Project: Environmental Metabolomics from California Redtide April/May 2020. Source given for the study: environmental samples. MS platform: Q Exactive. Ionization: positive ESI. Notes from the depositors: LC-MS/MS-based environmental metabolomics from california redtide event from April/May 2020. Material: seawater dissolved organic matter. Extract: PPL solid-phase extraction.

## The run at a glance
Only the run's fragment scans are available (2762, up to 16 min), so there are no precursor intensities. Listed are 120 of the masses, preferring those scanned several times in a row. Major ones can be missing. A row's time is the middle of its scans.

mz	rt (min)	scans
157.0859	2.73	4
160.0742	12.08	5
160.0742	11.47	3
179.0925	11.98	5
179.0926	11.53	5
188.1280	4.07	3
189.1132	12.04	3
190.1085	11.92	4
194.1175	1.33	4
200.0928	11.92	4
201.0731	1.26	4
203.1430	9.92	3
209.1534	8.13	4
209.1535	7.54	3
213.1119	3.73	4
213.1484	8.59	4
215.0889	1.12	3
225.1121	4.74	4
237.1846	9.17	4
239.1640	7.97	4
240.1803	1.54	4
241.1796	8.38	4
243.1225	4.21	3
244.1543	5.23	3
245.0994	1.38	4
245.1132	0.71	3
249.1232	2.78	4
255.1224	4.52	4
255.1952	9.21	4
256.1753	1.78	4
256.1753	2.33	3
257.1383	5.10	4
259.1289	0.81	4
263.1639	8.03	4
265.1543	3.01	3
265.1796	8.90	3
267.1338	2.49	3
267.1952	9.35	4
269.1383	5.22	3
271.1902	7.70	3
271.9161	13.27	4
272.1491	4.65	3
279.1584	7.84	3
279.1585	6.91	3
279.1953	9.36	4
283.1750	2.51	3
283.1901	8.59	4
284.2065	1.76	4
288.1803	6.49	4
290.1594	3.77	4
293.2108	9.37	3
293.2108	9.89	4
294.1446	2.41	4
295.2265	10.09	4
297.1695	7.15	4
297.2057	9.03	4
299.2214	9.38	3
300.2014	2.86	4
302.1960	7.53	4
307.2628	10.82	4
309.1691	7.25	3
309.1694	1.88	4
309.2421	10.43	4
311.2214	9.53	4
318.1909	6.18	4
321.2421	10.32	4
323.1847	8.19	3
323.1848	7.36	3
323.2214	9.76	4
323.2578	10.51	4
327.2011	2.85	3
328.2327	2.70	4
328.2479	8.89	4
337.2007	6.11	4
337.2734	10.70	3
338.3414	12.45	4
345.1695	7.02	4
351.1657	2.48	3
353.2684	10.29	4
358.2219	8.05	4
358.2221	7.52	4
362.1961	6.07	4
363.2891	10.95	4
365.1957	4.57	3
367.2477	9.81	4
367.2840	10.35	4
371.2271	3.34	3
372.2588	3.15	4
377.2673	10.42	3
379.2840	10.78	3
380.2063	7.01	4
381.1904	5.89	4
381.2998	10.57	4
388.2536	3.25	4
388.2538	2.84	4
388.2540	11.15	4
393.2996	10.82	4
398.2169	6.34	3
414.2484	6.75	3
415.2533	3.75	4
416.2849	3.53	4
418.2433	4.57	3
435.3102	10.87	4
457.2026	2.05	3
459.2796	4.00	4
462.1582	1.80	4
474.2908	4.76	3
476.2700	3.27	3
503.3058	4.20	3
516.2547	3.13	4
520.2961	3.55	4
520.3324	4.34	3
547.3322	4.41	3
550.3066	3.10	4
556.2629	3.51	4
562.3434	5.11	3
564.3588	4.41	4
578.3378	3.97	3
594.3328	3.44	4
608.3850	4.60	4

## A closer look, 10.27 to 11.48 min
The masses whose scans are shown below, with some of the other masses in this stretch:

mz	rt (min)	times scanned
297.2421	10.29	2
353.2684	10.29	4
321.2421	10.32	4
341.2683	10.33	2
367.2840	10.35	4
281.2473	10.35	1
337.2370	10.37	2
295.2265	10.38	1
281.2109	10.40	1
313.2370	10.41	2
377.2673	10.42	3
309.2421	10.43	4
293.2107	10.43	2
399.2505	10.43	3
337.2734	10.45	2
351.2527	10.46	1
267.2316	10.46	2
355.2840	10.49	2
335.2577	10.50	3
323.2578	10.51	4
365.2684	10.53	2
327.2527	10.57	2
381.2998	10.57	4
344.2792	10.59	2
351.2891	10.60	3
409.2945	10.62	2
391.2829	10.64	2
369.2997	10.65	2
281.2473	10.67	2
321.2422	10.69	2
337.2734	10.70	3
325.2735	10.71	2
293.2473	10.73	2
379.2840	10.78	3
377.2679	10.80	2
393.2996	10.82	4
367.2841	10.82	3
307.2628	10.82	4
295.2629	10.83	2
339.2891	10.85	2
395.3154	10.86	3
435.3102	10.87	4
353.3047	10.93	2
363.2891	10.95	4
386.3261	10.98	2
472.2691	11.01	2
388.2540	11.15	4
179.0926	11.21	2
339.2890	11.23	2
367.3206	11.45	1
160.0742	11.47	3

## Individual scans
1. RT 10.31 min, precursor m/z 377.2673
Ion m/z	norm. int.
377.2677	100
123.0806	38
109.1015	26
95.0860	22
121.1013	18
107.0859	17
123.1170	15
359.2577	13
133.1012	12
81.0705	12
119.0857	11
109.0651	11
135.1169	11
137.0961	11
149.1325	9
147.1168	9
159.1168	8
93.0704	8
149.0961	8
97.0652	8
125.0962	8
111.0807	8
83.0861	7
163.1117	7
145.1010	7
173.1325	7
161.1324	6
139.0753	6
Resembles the [M+H]+ spectrum of 5-(1,2,4a,5-tetramethyl-7-oxo-3,4,8,8a-tetrahydro-2H-naphthalen-1-yl)-3-methylpentanoic acid (CC1=CC(=O)CC2C1(C)CCC(C)C2(C)CCC(C)CC(=O)O, m/z 321.2424); the precursor differs by +C3H4O. Ion C23H37O4+, neutral C23H36O4. The formula is firmer than the structure.
Annotated peaks:
  81.0705 = C6H9+
  83.0861 = C6H11+
  93.0704 = C7H9+
  95.0860 = C7H11+
  97.0652 = C6H9O+
  107.0859 = C8H11+
  109.0651 = C7H9O+
  109.1015 = C8H13+
  111.0807 = C7H11O+
  119.0857 = C9H11+
  123.1170 = C9H15+
  125.0962 = C8H13O+
  139.0753 = C8H11O2+
  145.1010 = C11H13+
  149.1325 = C11H17+
  159.1168 = C12H15+
  161.1324 = C12H17+
  163.1117 = C11H15O+
  173.1325 = C13H17+
  377.2677 = C23H37O4+ (precursor)

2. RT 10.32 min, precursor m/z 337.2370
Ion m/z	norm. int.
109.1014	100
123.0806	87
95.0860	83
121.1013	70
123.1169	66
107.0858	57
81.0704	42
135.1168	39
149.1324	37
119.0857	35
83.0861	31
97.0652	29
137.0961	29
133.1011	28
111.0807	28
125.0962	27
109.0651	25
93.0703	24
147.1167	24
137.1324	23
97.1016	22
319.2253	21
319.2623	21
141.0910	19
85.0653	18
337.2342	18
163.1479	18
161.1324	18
Ion formula C20H33O4+; adduct and structure open. Confidence 1.00.
Annotated peaks:
  81.0704 = C6H9+
  83.0861 = C6H11+
  85.0653 = C5H9O+
  93.0703 = C7H9+
  95.0860 = C7H11+
  97.0652 = C6H9O+
  97.1016 = C7H13+
  107.0858 = C8H11+
  109.0651 = C7H9O+
  109.1014 = C8H13+
  111.0807 = C7H11O+
  119.0857 = C9H11+
  123.1169 = C9H15+
  125.0962 = C8H13O+
  137.1324 = C10H17+
  141.0910 = C8H13O2+ (loss of C12H20O2)
  149.1324 = C11H17+ (loss of C9H16O4)
  161.1324 = C12H17+ (loss of C8H16O4)
  163.1479 = C12H19+ (loss of C8H14O4)
  337.2342 = C20H33O4+ (precursor)

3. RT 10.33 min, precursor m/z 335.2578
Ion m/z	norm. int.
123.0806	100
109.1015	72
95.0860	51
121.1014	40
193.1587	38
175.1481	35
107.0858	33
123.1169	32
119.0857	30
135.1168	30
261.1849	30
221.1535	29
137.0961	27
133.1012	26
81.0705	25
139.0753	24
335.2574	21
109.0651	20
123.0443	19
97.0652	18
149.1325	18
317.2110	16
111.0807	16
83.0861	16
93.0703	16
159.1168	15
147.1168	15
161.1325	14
Ion formula C21H35O3+; adduct and structure open. Confidence 0.98.
Annotated peaks:
  81.0705 = C6H9+
  83.0861 = C6H11+
  93.0703 = C7H9+
  95.0860 = C7H11+
  97.0652 = C6H9O+
  107.0858 = C8H11+
  109.0651 = C7H9O+
  109.1015 = C8H13+
  111.0807 = C7H11O+
  119.0857 = C9H11+
  123.0443 = C7H7O2+
  123.1169 = C9H15+
  139.0753 = C8H11O2+ (loss of C13H24O)
  149.1325 = C11H17+ (loss of C10H18O3)
  159.1168 = C12H15+ (loss of C9H20O3)
  161.1325 = C12H17+ (loss of C9H18O3)
  175.1481 = C13H19+ (loss of C8H16O3)
  193.1587 = C13H21O+ (loss of C8H14O2)
  221.1535 = C14H21O2+ (loss of C7H14O)
  261.1849 = C17H25O2+ (loss of C4H10O)
  335.2574 = C21H35O3+ (precursor)

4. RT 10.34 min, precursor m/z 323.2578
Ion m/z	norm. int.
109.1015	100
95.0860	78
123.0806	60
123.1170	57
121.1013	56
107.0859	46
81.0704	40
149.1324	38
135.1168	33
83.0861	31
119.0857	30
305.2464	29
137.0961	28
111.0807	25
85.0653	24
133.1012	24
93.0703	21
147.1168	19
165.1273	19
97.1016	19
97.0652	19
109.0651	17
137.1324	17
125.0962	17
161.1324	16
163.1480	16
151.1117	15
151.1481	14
Ion formula C20H35O3+; adduct and structure open. Confidence 1.00.
Annotated peaks:
  81.0704 = C6H9+
  83.0861 = C6H11+
  85.0653 = C5H9O+
  93.0703 = C7H9+
  95.0860 = C7H11+
  97.0652 = C6H9O+
  97.1016 = C7H13+
  107.0859 = C8H11+
  109.0651 = C7H9O+
  109.1015 = C8H13+
  111.0807 = C7H11O+
  119.0857 = C9H11+
  123.1170 = C9H15+
  125.0962 = C8H13O+ (loss of C12H22O2)
  137.1324 = C10H17+ (loss of C10H18O3)
  149.1324 = C11H17+ (loss of C9H18O3)
  151.1117 = C10H15O+ (loss of C10H20O2)
  151.1481 = C11H19+ (loss of C9H16O3)
  161.1324 = C12H17+ (loss of C8H18O3)
  163.1480 = C12H19+ (loss of C8H16O3)
  165.1273 = C11H17O+ (loss of C9H18O2)

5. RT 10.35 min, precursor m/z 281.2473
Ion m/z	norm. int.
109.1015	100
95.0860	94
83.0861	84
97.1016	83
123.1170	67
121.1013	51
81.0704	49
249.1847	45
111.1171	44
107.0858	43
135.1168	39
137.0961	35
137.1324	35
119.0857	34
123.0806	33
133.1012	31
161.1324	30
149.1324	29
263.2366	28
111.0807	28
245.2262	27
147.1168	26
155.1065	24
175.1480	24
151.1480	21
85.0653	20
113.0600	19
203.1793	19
Ion formula C18H33O2+; adduct and structure open. Confidence 1.00. Likely class: Fatty Acyls.
Annotated peaks:
  81.0704 = C6H9+
  83.0861 = C6H11+ (loss of C12H22O2)
  85.0653 = C5H9O+ (loss of C13H24O)
  95.0860 = C7H11+ (loss of C11H22O2)
  97.1016 = C7H13+ (loss of C11H20O2)
  107.0858 = C8H11+ (loss of C10H22O2)
  109.1015 = C8H13+ (loss of C10H20O2)
  111.0807 = C7H11O+ (loss of C11H22O)
  111.1171 = C8H15+ (loss of C10H18O2)
  113.0600 = C6H9O2+ (loss of C12H24)
  119.0857 = C9H11+
  123.1170 = C9H15+ (loss of C9H18O2)
  137.1324 = C10H17+ (loss of C8H16O2)
  149.1324 = C11H17+ (loss of C7H16O2)
  151.1480 = C11H19+ (loss of C7H14O2)
  155.1065 = C9H15O2+ (loss of C9H18)
  203.1793 = C15H23+
  245.2262 = C18H29+ (loss of 2 H2O)
  263.2366 = C18H31O+ (loss of H2O)

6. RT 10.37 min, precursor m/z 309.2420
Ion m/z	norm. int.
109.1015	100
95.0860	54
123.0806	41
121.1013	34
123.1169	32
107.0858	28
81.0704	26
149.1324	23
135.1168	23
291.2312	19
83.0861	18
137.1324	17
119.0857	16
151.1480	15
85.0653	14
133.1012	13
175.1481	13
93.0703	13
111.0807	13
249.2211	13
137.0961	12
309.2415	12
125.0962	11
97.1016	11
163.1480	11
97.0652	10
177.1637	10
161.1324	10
Ion formula C19H33O3+; adduct and structure open. Confidence 1.00.
Annotated peaks:
  81.0704 = C6H9+
  83.0861 = C6H11+
  85.0653 = C5H9O+
  93.0703 = C7H9+
  95.0860 = C7H11+
  97.0652 = C6H9O+
  97.1016 = C7H13+
  107.0858 = C8H11+
  109.1015 = C8H13+
  111.0807 = C7H11O+ (loss of C12H22O2)
  119.0857 = C9H11+ (loss of C10H22O3)
  123.1169 = C9H15+ (loss of C10H18O3)
  125.0962 = C8H13O+ (loss of C11H20O2)
  137.1324 = C10H17+ (loss of C9H16O3)
  149.1324 = C11H17+ (loss of C8H16O3)
  151.1480 = C11H19+ (loss of C8H14O3)
  161.1324 = C12H17+ (loss of C7H16O3)
  163.1480 = C12H19+ (loss of C7H14O3)
  175.1481 = C13H19+ (loss of C6H14O3)
  177.1637 = C13H21+ (loss of C6H12O3)
  249.2211 = C17H29O+ (loss of C2H4O2)
  309.2415 = C19H33O3+ (precursor)

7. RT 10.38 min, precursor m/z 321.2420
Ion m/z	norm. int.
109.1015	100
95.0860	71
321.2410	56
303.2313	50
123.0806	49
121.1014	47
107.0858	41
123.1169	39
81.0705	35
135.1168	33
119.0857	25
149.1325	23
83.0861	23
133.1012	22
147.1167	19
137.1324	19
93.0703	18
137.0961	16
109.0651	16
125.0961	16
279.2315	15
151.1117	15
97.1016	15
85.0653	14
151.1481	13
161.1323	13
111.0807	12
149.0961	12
Mass differences fit H2O to 303.2313, C2H2O to 279.2315. By mass alone: 161.1323 C12H17+, 151.1481 C11H19+, 151.1117 C10H15O+, 149.1325 C11H17+, 137.1324 C10H17+, 125.0961 C8H13O+, 123.1169 C9H15+, 119.0857 C9H11+, 111.0807 C7H11O+, 109.1015 C8H13+, 109.0651 C7H9O+, 107.0858 C8H11+, 97.1016 C7H13+, 95.0860 C7H11+, 93.0703 C7H9+, 85.0653 C5H9O+, 83.0861 C6H11+, 81.0705 C6H9+. No formula scored well. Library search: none.

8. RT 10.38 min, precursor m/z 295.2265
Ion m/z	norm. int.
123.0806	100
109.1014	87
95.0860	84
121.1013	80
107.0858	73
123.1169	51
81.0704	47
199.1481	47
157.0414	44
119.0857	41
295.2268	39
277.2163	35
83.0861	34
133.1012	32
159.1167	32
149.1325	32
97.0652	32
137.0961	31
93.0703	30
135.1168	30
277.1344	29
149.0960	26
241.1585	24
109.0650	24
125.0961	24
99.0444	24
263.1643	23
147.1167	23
Ion formula C18H31O3+; adduct and structure open. Confidence 1.00.
Annotated peaks:
  81.0704 = C6H9+
  83.0861 = C6H11+
  93.0703 = C7H9+
  95.0860 = C7H11+
  97.0652 = C6H9O+ (loss of C12H22O2)
  99.0444 = C5H7O2+ (loss of C13H24O)
  107.0858 = C8H11+ (loss of C10H20O3)
  109.0650 = C7H9O+ (loss of C11H22O2)
  109.1014 = C8H13+ (loss of C10H18O3)
  119.0857 = C9H11+ (loss of C9H20O3)
  123.1169 = C9H15+ (loss of C9H16O3)
  125.0961 = C8H13O+ (loss of C10H18O2)
  149.1325 = C11H17+ (loss of C7H14O3)
  159.1167 = C12H15+
  199.1481 = C15H19+
  277.2163 = C18H29O2+ (loss of H2O)
  295.2268 = C18H31O3+ (precursor)

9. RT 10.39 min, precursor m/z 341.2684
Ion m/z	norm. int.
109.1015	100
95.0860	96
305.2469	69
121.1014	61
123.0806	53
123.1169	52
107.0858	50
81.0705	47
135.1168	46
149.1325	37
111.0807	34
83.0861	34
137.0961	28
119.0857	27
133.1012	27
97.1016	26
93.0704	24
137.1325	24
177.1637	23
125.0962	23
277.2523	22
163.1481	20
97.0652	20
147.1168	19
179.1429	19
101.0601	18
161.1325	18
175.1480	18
Ion formula C20H37O4+; adduct and structure open. Confidence 1.00.
Annotated peaks:
  81.0705 = C6H9+
  83.0861 = C6H11+
  93.0704 = C7H9+
  95.0860 = C7H11+
  97.0652 = C6H9O+
  97.1016 = C7H13+
  101.0601 = C5H9O2+
  107.0858 = C8H11+
  109.1015 = C8H13+
  111.0807 = C7H11O+
  119.0857 = C9H11+
  123.1169 = C9H15+
  125.0962 = C8H13O+
  137.1325 = C10H17+
  149.1325 = C11H17+ (loss of C9H20O4)
  161.1325 = C12H17+
  163.1481 = C12H19+ (loss of C8H18O4)
  175.1480 = C13H19+
  177.1637 = C13H21+ (loss of C7H16O4)
  179.1429 = C12H19O+ (loss of C8H18O3)
  277.2523 = C19H33O+ (loss of CH2O2 + H2O)

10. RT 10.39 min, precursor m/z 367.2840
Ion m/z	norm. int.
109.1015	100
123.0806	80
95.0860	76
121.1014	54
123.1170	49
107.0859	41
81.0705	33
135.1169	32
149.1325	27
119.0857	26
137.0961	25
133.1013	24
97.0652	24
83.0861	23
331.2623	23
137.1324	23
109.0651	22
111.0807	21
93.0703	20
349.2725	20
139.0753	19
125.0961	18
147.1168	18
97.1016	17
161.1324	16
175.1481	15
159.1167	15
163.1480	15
Ion formula C22H39O4+; adduct and structure open. Confidence 0.99.
Annotated peaks:
  81.0705 = C6H9+
  83.0861 = C6H11+
  93.0703 = C7H9+
  95.0860 = C7H11+
  97.0652 = C6H9O+
  97.1016 = C7H13+
  107.0859 = C8H11+
  109.0651 = C7H9O+
  109.1015 = C8H13+
  111.0807 = C7H11O+
  119.0857 = C9H11+
  123.1170 = C9H15+
  125.0961 = C8H13O+
  137.1324 = C10H17+
  139.0753 = C8H11O2+
  149.1325 = C11H17+
  159.1167 = C12H15+
  161.1324 = C12H17+
  163.1480 = C12H19+
  175.1481 = C13H19+ (loss of C9H20O4)

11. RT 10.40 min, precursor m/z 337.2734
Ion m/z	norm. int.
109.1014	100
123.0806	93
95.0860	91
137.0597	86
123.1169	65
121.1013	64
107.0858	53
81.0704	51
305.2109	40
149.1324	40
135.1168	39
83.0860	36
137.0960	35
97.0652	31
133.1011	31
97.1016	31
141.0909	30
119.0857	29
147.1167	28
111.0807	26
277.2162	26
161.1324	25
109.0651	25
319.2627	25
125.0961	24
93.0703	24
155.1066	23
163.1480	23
Ion formula C21H37O3+; adduct and structure open. Confidence 0.98.
Annotated peaks:
  81.0704 = C6H9+
  83.0860 = C6H11+
  93.0703 = C7H9+
  95.0860 = C7H11+
  97.0652 = C6H9O+
  97.1016 = C7H13+
  107.0858 = C8H11+
  109.0651 = C7H9O+
  109.1014 = C8H13+
  111.0807 = C7H11O+
  119.0857 = C9H11+
  123.1169 = C9H15+
  125.0961 = C8H13O+
  137.0597 = C8H9O2+
  141.0909 = C8H13O2+ (loss of C13H24O)
  149.1324 = C11H17+ (loss of C10H20O3)
  155.1066 = C9H15O2+ (loss of C12H22O)
  161.1324 = C12H17+ (loss of C9H20O3)
  163.1480 = C12H19+ (loss of C9H18O3)
  277.2162 = C18H29O2+ (loss of C3H8O)

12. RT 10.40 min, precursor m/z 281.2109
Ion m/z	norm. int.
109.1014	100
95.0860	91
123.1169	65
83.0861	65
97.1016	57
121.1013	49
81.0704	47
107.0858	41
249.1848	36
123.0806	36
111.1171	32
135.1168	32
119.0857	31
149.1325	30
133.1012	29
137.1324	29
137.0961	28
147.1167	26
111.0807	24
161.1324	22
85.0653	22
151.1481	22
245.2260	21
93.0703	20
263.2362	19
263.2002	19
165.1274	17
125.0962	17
Ion formula C17H29O3+; adduct and structure open. Confidence 0.99.
Annotated peaks:
  81.0704 = C6H9+
  83.0861 = C6H11+ (loss of C11H18O3)
  85.0653 = C5H9O+ (loss of C12H20O2)
  93.0703 = C7H9+ (loss of C10H20O3)
  95.0860 = C7H11+ (loss of C10H18O3)
  97.1016 = C7H13+ (loss of C10H16O3)
  107.0858 = C8H11+ (loss of C9H18O3)
  109.1014 = C8H13+ (loss of C9H16O3)
  111.0807 = C7H11O+ (loss of C10H18O2)
  111.1171 = C8H15+ (loss of C9H14O3)
  119.0857 = C9H11+ (loss of C8H18O3)
  123.1169 = C9H15+ (loss of C8H14O3)
  125.0962 = C8H13O+ (loss of C9H16O2)
  137.1324 = C10H17+ (loss of C7H12O3)
  149.1325 = C11H17+ (loss of C6H12O3)
  151.1481 = C11H19+ (loss of C6H10O3)
  161.1324 = C12H17+ (loss of C5H12O3)
  165.1274 = C11H17O+ (loss of C6H12O2)
  249.1848 = C16H25O2+ (loss of CH4O)
  263.2002 = C17H27O2+ (loss of H2O)

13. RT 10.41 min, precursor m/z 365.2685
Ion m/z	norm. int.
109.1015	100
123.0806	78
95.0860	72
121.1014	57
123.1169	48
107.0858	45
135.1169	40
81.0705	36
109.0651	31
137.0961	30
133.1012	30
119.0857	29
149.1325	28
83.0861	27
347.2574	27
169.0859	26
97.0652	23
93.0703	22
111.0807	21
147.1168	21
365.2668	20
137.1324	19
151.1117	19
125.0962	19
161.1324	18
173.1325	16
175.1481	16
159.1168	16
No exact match. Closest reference: FA 20:3 ([M+H]+ 307.2632), shifted by +58.0055 (+C2H2O2). Likely C22H36O4, observed as [M+H]+. The link is tentative.
Annotated peaks:
  81.0705 = C6H9+
  83.0861 = C6H11+
  93.0703 = C7H9+
  95.0860 = C7H11+
  97.0652 = C6H9O+
  107.0858 = C8H11+
  109.1015 = C8H13+
  111.0807 = C7H11O+
  119.0857 = C9H11+
  123.1169 = C9H15+
  137.1324 = C10H17+
  149.1325 = C11H17+
  151.1117 = C10H15O+
  159.1168 = C12H15+
  161.1324 = C12H17+
  169.0859 = C9H13O3+ (loss of C13H24O)
  173.1325 = C13H17+ (loss of C9H20O4)
  365.2668 = C22H37O4+ (precursor)

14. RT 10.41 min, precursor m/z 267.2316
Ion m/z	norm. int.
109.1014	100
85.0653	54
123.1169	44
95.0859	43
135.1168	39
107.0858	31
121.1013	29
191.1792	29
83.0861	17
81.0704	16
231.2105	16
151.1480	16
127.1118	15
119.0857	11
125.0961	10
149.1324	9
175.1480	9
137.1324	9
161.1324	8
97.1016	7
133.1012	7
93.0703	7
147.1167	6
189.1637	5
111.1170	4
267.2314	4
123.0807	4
Likely formula C17H30O2 ([M+H]+, ion C17H31O2+). Confidence 0.80.
Annotated peaks:
  81.0704 = C6H9+ (loss of C11H22O2)
  83.0861 = C6H11+ (loss of C11H20O2)
  85.0653 = C5H9O+ (loss of C12H22O)
  93.0703 = C7H9+ (loss of C10H22O2)
  95.0859 = C7H11+ (loss of C10H20O2)
  97.1016 = C7H13+ (loss of C10H18O2)
  107.0858 = C8H11+ (loss of C9H20O2)
  109.1014 = C8H13+ (loss of C9H18O2)
  111.1170 = C8H15+ (loss of C9H16O2)
  119.0857 = C9H11+
  123.1169 = C9H15+ (loss of C8H16O2)
  125.0961 = C8H13O+ (loss of C9H18O)
  127.1118 = C8H15O+ (loss of C9H16O)
  137.1324 = C10H17+ (loss of C7H14O2)
  149.1324 = C11H17+ (loss of C6H14O2)
  151.1480 = C11H19+ (loss of C6H12O2)
  189.1637 = C14H21+
  191.1792 = C14H23+ (loss of C3H8O2)
  231.2105 = C17H27+ (loss of 2 H2O)
  267.2314 = C17H31O2+ (precursor)

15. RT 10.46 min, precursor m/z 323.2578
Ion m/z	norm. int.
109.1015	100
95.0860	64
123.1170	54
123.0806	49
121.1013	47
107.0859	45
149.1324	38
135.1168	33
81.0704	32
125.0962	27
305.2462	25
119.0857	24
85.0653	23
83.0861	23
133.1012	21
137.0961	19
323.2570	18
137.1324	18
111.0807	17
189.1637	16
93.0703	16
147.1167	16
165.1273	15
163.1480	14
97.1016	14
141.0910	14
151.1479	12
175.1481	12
Ion formula C20H35O3+; adduct and structure open. Confidence 1.00.
Annotated peaks:
  81.0704 = C6H9+
  83.0861 = C6H11+
  85.0653 = C5H9O+
  93.0703 = C7H9+
  95.0860 = C7H11+
  97.1016 = C7H13+
  107.0859 = C8H11+
  109.1015 = C8H13+
  111.0807 = C7H11O+
  119.0857 = C9H11+
  123.1170 = C9H15+
  125.0962 = C8H13O+ (loss of C12H22O2)
  137.1324 = C10H17+ (loss of C10H18O3)
  141.0910 = C8H13O2+ (loss of C12H22O)
  149.1324 = C11H17+ (loss of C9H18O3)
  151.1479 = C11H19+ (loss of C9H16O3)
  163.1480 = C12H19+ (loss of C8H16O3)
  165.1273 = C11H17O+ (loss of C9H18O2)
  175.1481 = C13H19+ (loss of C7H16O3)
  189.1637 = C14H21+ (loss of C6H14O3)
  323.2570 = C20H35O3+ (precursor)

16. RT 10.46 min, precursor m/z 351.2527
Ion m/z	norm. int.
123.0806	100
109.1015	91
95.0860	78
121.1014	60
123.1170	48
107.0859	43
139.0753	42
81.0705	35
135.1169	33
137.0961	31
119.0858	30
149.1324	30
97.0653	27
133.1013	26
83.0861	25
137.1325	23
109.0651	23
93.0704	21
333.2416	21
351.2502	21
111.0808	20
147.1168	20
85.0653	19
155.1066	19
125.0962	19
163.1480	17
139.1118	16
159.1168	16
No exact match. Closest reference: FA 20:3 ([M+H]+ 307.2632), shifted by +43.9898 (+CO2). So [M+H]+ of C21H34O4. The formula is firmer than the structure.
Annotated peaks:
  81.0705 = C6H9+
  83.0861 = C6H11+
  85.0653 = C5H9O+
  93.0704 = C7H9+
  95.0860 = C7H11+
  97.0653 = C6H9O+
  107.0859 = C8H11+
  109.1015 = C8H13+
  111.0808 = C7H11O+
  119.0858 = C9H11+
  123.1170 = C9H15+
  137.1325 = C10H17+
  139.0753 = C8H11O2+
  149.1324 = C11H17+
  155.1066 = C9H15O2+ (loss of C12H20O2)
  159.1168 = C12H15+ (loss of C9H20O4)
  163.1480 = C12H19+ (loss of C9H16O4)
  351.2502 = C21H35O4+ (precursor)

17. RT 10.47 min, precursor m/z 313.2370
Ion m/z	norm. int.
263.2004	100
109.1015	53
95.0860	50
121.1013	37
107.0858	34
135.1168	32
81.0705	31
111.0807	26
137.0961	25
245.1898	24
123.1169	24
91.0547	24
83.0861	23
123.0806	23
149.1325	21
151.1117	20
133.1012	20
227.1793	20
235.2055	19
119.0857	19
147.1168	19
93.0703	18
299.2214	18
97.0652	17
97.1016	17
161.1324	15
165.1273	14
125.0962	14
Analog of methyl (2E,4E,8E)-7,13-dihydroxy-4,8,12-trimethyltetradeca-2,4,8-trienoate (COC(=O)C=CC(C)=CCC(O)C(C)=CCCC(C)C(C)O); mass difference +2.0157, +H2. That gives C18H32O4 ([M+H]+). The scaffold is a hypothesis.
Annotated peaks:
  81.0705 = C6H9+
  83.0861 = C6H11+
  91.0547 = C7H7+
  93.0703 = C7H9+
  95.0860 = C7H11+
  97.0652 = C6H9O+
  97.1016 = C7H13+
  107.0858 = C8H11+
  109.1015 = C8H13+
  111.0807 = C7H11O+
  119.0857 = C9H11+
  123.1169 = C9H15+ (loss of C9H18O4)
  149.1325 = C11H17+ (loss of C7H16O4)
  161.1324 = C12H17+
  165.1273 = C11H17O+ (loss of C7H16O3)
  227.1793 = C17H23+
  245.1898 = C17H25O+
  263.2004 = C17H27O2+

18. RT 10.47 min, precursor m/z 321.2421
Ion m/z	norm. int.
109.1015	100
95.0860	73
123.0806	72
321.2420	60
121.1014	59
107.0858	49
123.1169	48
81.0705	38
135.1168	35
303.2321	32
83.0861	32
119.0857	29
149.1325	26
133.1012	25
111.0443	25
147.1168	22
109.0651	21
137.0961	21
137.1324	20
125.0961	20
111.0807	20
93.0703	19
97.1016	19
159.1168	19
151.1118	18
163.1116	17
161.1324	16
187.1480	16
Ion formula C20H33O3+; adduct and structure open. Confidence 1.00.
Annotated peaks:
  81.0705 = C6H9+
  83.0861 = C6H11+
  93.0703 = C7H9+
  95.0860 = C7H11+
  97.1016 = C7H13+
  107.0858 = C8H11+
  109.0651 = C7H9O+
  109.1015 = C8H13+
  111.0443 = C6H7O2+
  111.0807 = C7H11O+
  119.0857 = C9H11+
  123.1169 = C9H15+ (loss of C11H18O3)
  125.0961 = C8H13O+ (loss of C12H20O2)
  137.1324 = C10H17+ (loss of C10H16O3)
  149.1325 = C11H17+ (loss of C9H16O3)
  151.1118 = C10H15O+ (loss of C10H18O2)
  159.1168 = C12H15+ (loss of C8H18O3)
  161.1324 = C12H17+ (loss of C8H16O3)
  163.1116 = C11H15O+ (loss of C9H18O2)
  187.1480 = C14H19+ (loss of C6H14O3)
  303.2321 = C20H31O2+ (loss of H2O)
  321.2420 = C20H33O3+ (precursor)

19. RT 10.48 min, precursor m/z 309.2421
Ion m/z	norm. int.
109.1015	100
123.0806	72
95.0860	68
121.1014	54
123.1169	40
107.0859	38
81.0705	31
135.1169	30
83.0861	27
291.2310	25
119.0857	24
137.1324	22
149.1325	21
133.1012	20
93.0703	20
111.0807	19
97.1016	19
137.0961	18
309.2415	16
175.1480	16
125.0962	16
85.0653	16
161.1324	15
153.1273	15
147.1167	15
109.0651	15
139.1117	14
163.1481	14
Ion formula C19H33O3+; adduct and structure open. Confidence 1.00.
Annotated peaks:
  81.0705 = C6H9+
  83.0861 = C6H11+
  85.0653 = C5H9O+
  93.0703 = C7H9+
  95.0860 = C7H11+
  97.1016 = C7H13+
  107.0859 = C8H11+
  109.0651 = C7H9O+
  109.1015 = C8H13+
  111.0807 = C7H11O+ (loss of C12H22O2)
  119.0857 = C9H11+ (loss of C10H22O3)
  123.1169 = C9H15+ (loss of C10H18O3)
  125.0962 = C8H13O+ (loss of C11H20O2)
  137.1324 = C10H17+ (loss of C9H16O3)
  139.1117 = C9H15O+ (loss of C10H18O2)
  149.1325 = C11H17+ (loss of C8H16O3)
  153.1273 = C10H17O+ (loss of C9H16O2)
  161.1324 = C12H17+ (loss of C7H16O3)
  163.1481 = C12H19+ (loss of C7H14O3)
  175.1480 = C13H19+ (loss of C6H14O3)
  309.2415 = C19H33O3+ (precursor)

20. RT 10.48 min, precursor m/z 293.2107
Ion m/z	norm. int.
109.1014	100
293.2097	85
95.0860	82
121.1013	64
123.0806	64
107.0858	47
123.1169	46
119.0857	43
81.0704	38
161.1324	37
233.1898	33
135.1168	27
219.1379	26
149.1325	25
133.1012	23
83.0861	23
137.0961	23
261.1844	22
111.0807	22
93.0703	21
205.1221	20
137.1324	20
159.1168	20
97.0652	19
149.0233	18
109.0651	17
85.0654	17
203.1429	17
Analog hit: 5-hydroxyculmorin | CC1(C)C(O)CCC2(C)C3C(O)CC2(C)C(O)C31 | [M+H-H2O]+ | delta +56.0262 | +C3H4O. That gives C18H29O3+. The scaffold is a hypothesis.
Annotated peaks:
  81.0704 = C6H9+
  83.0861 = C6H11+
  85.0654 = C5H9O+
  93.0703 = C7H9+
  95.0860 = C7H11+ (loss of C11H18O3)
  97.0652 = C6H9O+ (loss of C12H20O2)
  107.0858 = C8H11+ (loss of C10H18O3)
  109.0651 = C7H9O+ (loss of C11H20O2)
  109.1014 = C8H13+ (loss of C10H16O3)
  111.0807 = C7H11O+ (loss of C11H18O2)
  119.0857 = C9H11+ (loss of C9H18O3)
  123.1169 = C9H15+ (loss of C9H14O3)
  137.1324 = C10H17+ (loss of C8H12O3)
  149.1325 = C11H17+ (loss of C7H12O3)
  159.1168 = C12H15+ (loss of C6H14O3)
  161.1324 = C12H17+ (loss of C6H12O3)
  203.1429 = C14H19O+ (loss of C4H10O2)
  205.1221 = C13H17O2+ (loss of C5H12O)
  219.1379 = C14H19O2+ (loss of C4H10O)
  233.1898 = C16H25O+ (loss of C2H4O2)
  293.2097 = C18H29O3+ (precursor)

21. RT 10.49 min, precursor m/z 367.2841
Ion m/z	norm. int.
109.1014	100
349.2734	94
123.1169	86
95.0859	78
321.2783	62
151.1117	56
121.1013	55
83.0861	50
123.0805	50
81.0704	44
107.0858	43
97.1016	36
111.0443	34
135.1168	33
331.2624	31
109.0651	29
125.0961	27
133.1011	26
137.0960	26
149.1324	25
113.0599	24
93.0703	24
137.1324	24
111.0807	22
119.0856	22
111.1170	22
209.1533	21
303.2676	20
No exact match. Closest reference: bempedoic acid, CC(C)(CCCCCC(O)CCCCCC(C)(C)C(=O)O)C(=O)O ([M+H-2H2O]+ 309.2424), shifted by +58.0419 (+C3H6O). Ion formula C22H39O4+. The scaffold is a hypothesis.
Annotated peaks:
  81.0704 = C6H9+
  83.0861 = C6H11+
  93.0703 = C7H9+
  95.0859 = C7H11+
  97.1016 = C7H13+
  107.0858 = C8H11+
  109.1014 = C8H13+
  111.1170 = C8H15+
  119.0856 = C9H11+
  123.1169 = C9H15+
  125.0961 = C8H13O+
  137.1324 = C10H17+
  149.1324 = C11H17+
  151.1117 = C10H15O+
  349.2734 = C22H37O3+ (loss of H2O)

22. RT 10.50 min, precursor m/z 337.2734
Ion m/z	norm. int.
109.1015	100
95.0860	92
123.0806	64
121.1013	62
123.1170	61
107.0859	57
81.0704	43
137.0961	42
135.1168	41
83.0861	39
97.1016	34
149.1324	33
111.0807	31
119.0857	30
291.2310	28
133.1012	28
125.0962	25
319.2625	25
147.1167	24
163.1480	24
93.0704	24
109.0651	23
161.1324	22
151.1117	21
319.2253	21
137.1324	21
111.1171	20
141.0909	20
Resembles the [M+H-H2O]+ spectrum of MG 16:1 (m/z 311.2581); the precursor differs by +C2H2. That gives C21H37O3+. The link is tentative.
Annotated peaks:
  81.0704 = C6H9+
  83.0861 = C6H11+
  93.0704 = C7H9+
  95.0860 = C7H11+
  97.1016 = C7H13+
  107.0859 = C8H11+
  109.0651 = C7H9O+
  109.1015 = C8H13+
  111.0807 = C7H11O+
  111.1171 = C8H15+
  119.0857 = C9H11+
  123.1170 = C9H15+
  125.0962 = C8H13O+
  137.1324 = C10H17+
  149.1324 = C11H17+ (loss of C10H20O3)
  151.1117 = C10H15O+ (loss of C11H22O2)
  161.1324 = C12H17+ (loss of C9H20O3)
  163.1480 = C12H19+ (loss of C9H18O3)

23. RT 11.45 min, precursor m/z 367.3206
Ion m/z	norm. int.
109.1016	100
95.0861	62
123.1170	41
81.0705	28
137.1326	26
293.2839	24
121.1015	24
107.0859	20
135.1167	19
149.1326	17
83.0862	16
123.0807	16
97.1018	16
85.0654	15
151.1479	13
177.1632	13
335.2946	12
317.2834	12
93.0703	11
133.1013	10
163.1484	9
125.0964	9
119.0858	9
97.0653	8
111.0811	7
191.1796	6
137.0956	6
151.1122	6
Tentatively the lipid FA 22:2;O methyl ester (C23H42O3, [M+H]+). Confidence 0.54.
Annotated peaks:
  81.0705 = C6H9+
  83.0862 = C6H11+
  85.0654 = C5H9O+
  93.0703 = C7H9+
  95.0861 = C7H11+
  97.0653 = C6H9O+
  97.1018 = C7H13+
  107.0859 = C8H11+
  109.1016 = C8H13+
  111.0811 = C7H11O+
  119.0858 = C9H11+
  123.1170 = C9H15+
  125.0964 = C8H13O+
  137.1326 = C10H17+
  149.1326 = C11H17+
  151.1122 = C10H15O+
  151.1479 = C11H19+
  163.1484 = C12H19+
  177.1632 = C13H21+ (loss of C10H22O3)
  191.1796 = C14H23+ (loss of C9H20O3)
  293.2839 = C20H37O+ (loss of C3H6O2)
  317.2834 = C22H37O+
  335.2946 = C22H39O2+ (loss of CH4O)

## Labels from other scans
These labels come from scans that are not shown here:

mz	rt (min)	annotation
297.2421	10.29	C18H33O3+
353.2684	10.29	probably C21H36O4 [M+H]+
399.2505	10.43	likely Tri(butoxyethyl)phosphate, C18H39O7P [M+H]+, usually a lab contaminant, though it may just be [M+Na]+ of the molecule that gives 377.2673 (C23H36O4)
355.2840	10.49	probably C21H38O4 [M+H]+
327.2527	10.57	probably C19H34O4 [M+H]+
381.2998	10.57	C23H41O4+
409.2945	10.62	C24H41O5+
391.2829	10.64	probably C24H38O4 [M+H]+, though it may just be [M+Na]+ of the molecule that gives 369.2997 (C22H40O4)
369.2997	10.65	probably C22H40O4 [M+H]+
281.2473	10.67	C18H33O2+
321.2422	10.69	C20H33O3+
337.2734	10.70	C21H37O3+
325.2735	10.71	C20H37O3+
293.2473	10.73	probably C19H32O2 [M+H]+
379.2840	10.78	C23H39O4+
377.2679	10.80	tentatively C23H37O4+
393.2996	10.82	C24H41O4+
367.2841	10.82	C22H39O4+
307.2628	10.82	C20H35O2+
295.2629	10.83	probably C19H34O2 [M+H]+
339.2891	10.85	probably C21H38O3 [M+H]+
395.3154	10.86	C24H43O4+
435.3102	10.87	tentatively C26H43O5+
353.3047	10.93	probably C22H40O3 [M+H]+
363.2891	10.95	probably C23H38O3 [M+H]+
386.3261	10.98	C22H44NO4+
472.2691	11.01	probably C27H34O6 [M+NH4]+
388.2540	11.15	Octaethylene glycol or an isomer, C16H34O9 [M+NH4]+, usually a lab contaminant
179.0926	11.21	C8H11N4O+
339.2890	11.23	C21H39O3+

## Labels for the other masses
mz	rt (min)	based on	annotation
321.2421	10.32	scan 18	C20H33O3+
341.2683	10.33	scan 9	C20H37O4+
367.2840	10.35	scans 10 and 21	C22H39O4+
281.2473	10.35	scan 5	C18H33O2+
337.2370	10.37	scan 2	C20H33O4+
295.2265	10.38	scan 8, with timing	probably [M+H-H2O]+ of the molecule that gives 313.2370 (C18H32O4)
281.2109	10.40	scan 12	C17H29O3+
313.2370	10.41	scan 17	probably C18H32O4 [M+H]+
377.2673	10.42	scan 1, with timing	probably C23H36O4 [M+H]+, though it may just be [M+Na]+ of the molecule that gives 355.2840 (C21H38O4)
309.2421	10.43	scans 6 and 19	C19H33O3+
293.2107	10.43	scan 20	C18H29O3+
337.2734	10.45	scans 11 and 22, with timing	probably [M+H-H2O]+ of the molecule that gives 355.2840 (C21H38O4)
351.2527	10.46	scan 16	probably C21H34O4 [M+H]+
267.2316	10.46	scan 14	probably C17H30O2 [M+H]+
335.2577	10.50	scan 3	C21H35O3+
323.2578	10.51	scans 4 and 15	C20H35O3+
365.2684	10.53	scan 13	probably C22H36O4 [M+H]+
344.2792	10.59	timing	probably [M+NH4]+ of the molecule that gives 327.2527 (C19H34O4)
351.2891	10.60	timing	probably [M+H-H2O]+ of the molecule that gives 369.2997 (C22H40O4)
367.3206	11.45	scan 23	tentatively FA 22:2;O methyl ester, C23H42O3 [M+H]+
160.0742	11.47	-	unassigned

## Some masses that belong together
- At 10.41 min, 2 masses probably come from one molecule, C18H32O4: 313.2370 [M+H]+ and 295.2265 [M+H-H2O]+.
- At 10.49 min, 2 masses probably come from one molecule, C21H38O4: 355.2840 [M+H]+ and 337.2734 [M+H-H2O]+.
- At 10.57 min, 2 masses probably come from one molecule, C19H34O4: 327.2527 [M+H]+ and 344.2792 [M+NH4]+.
- At 10.65 min, 2 masses probably come from one molecule, C22H40O4: 369.2997 [M+H]+ and 351.2891 [M+H-H2O]+.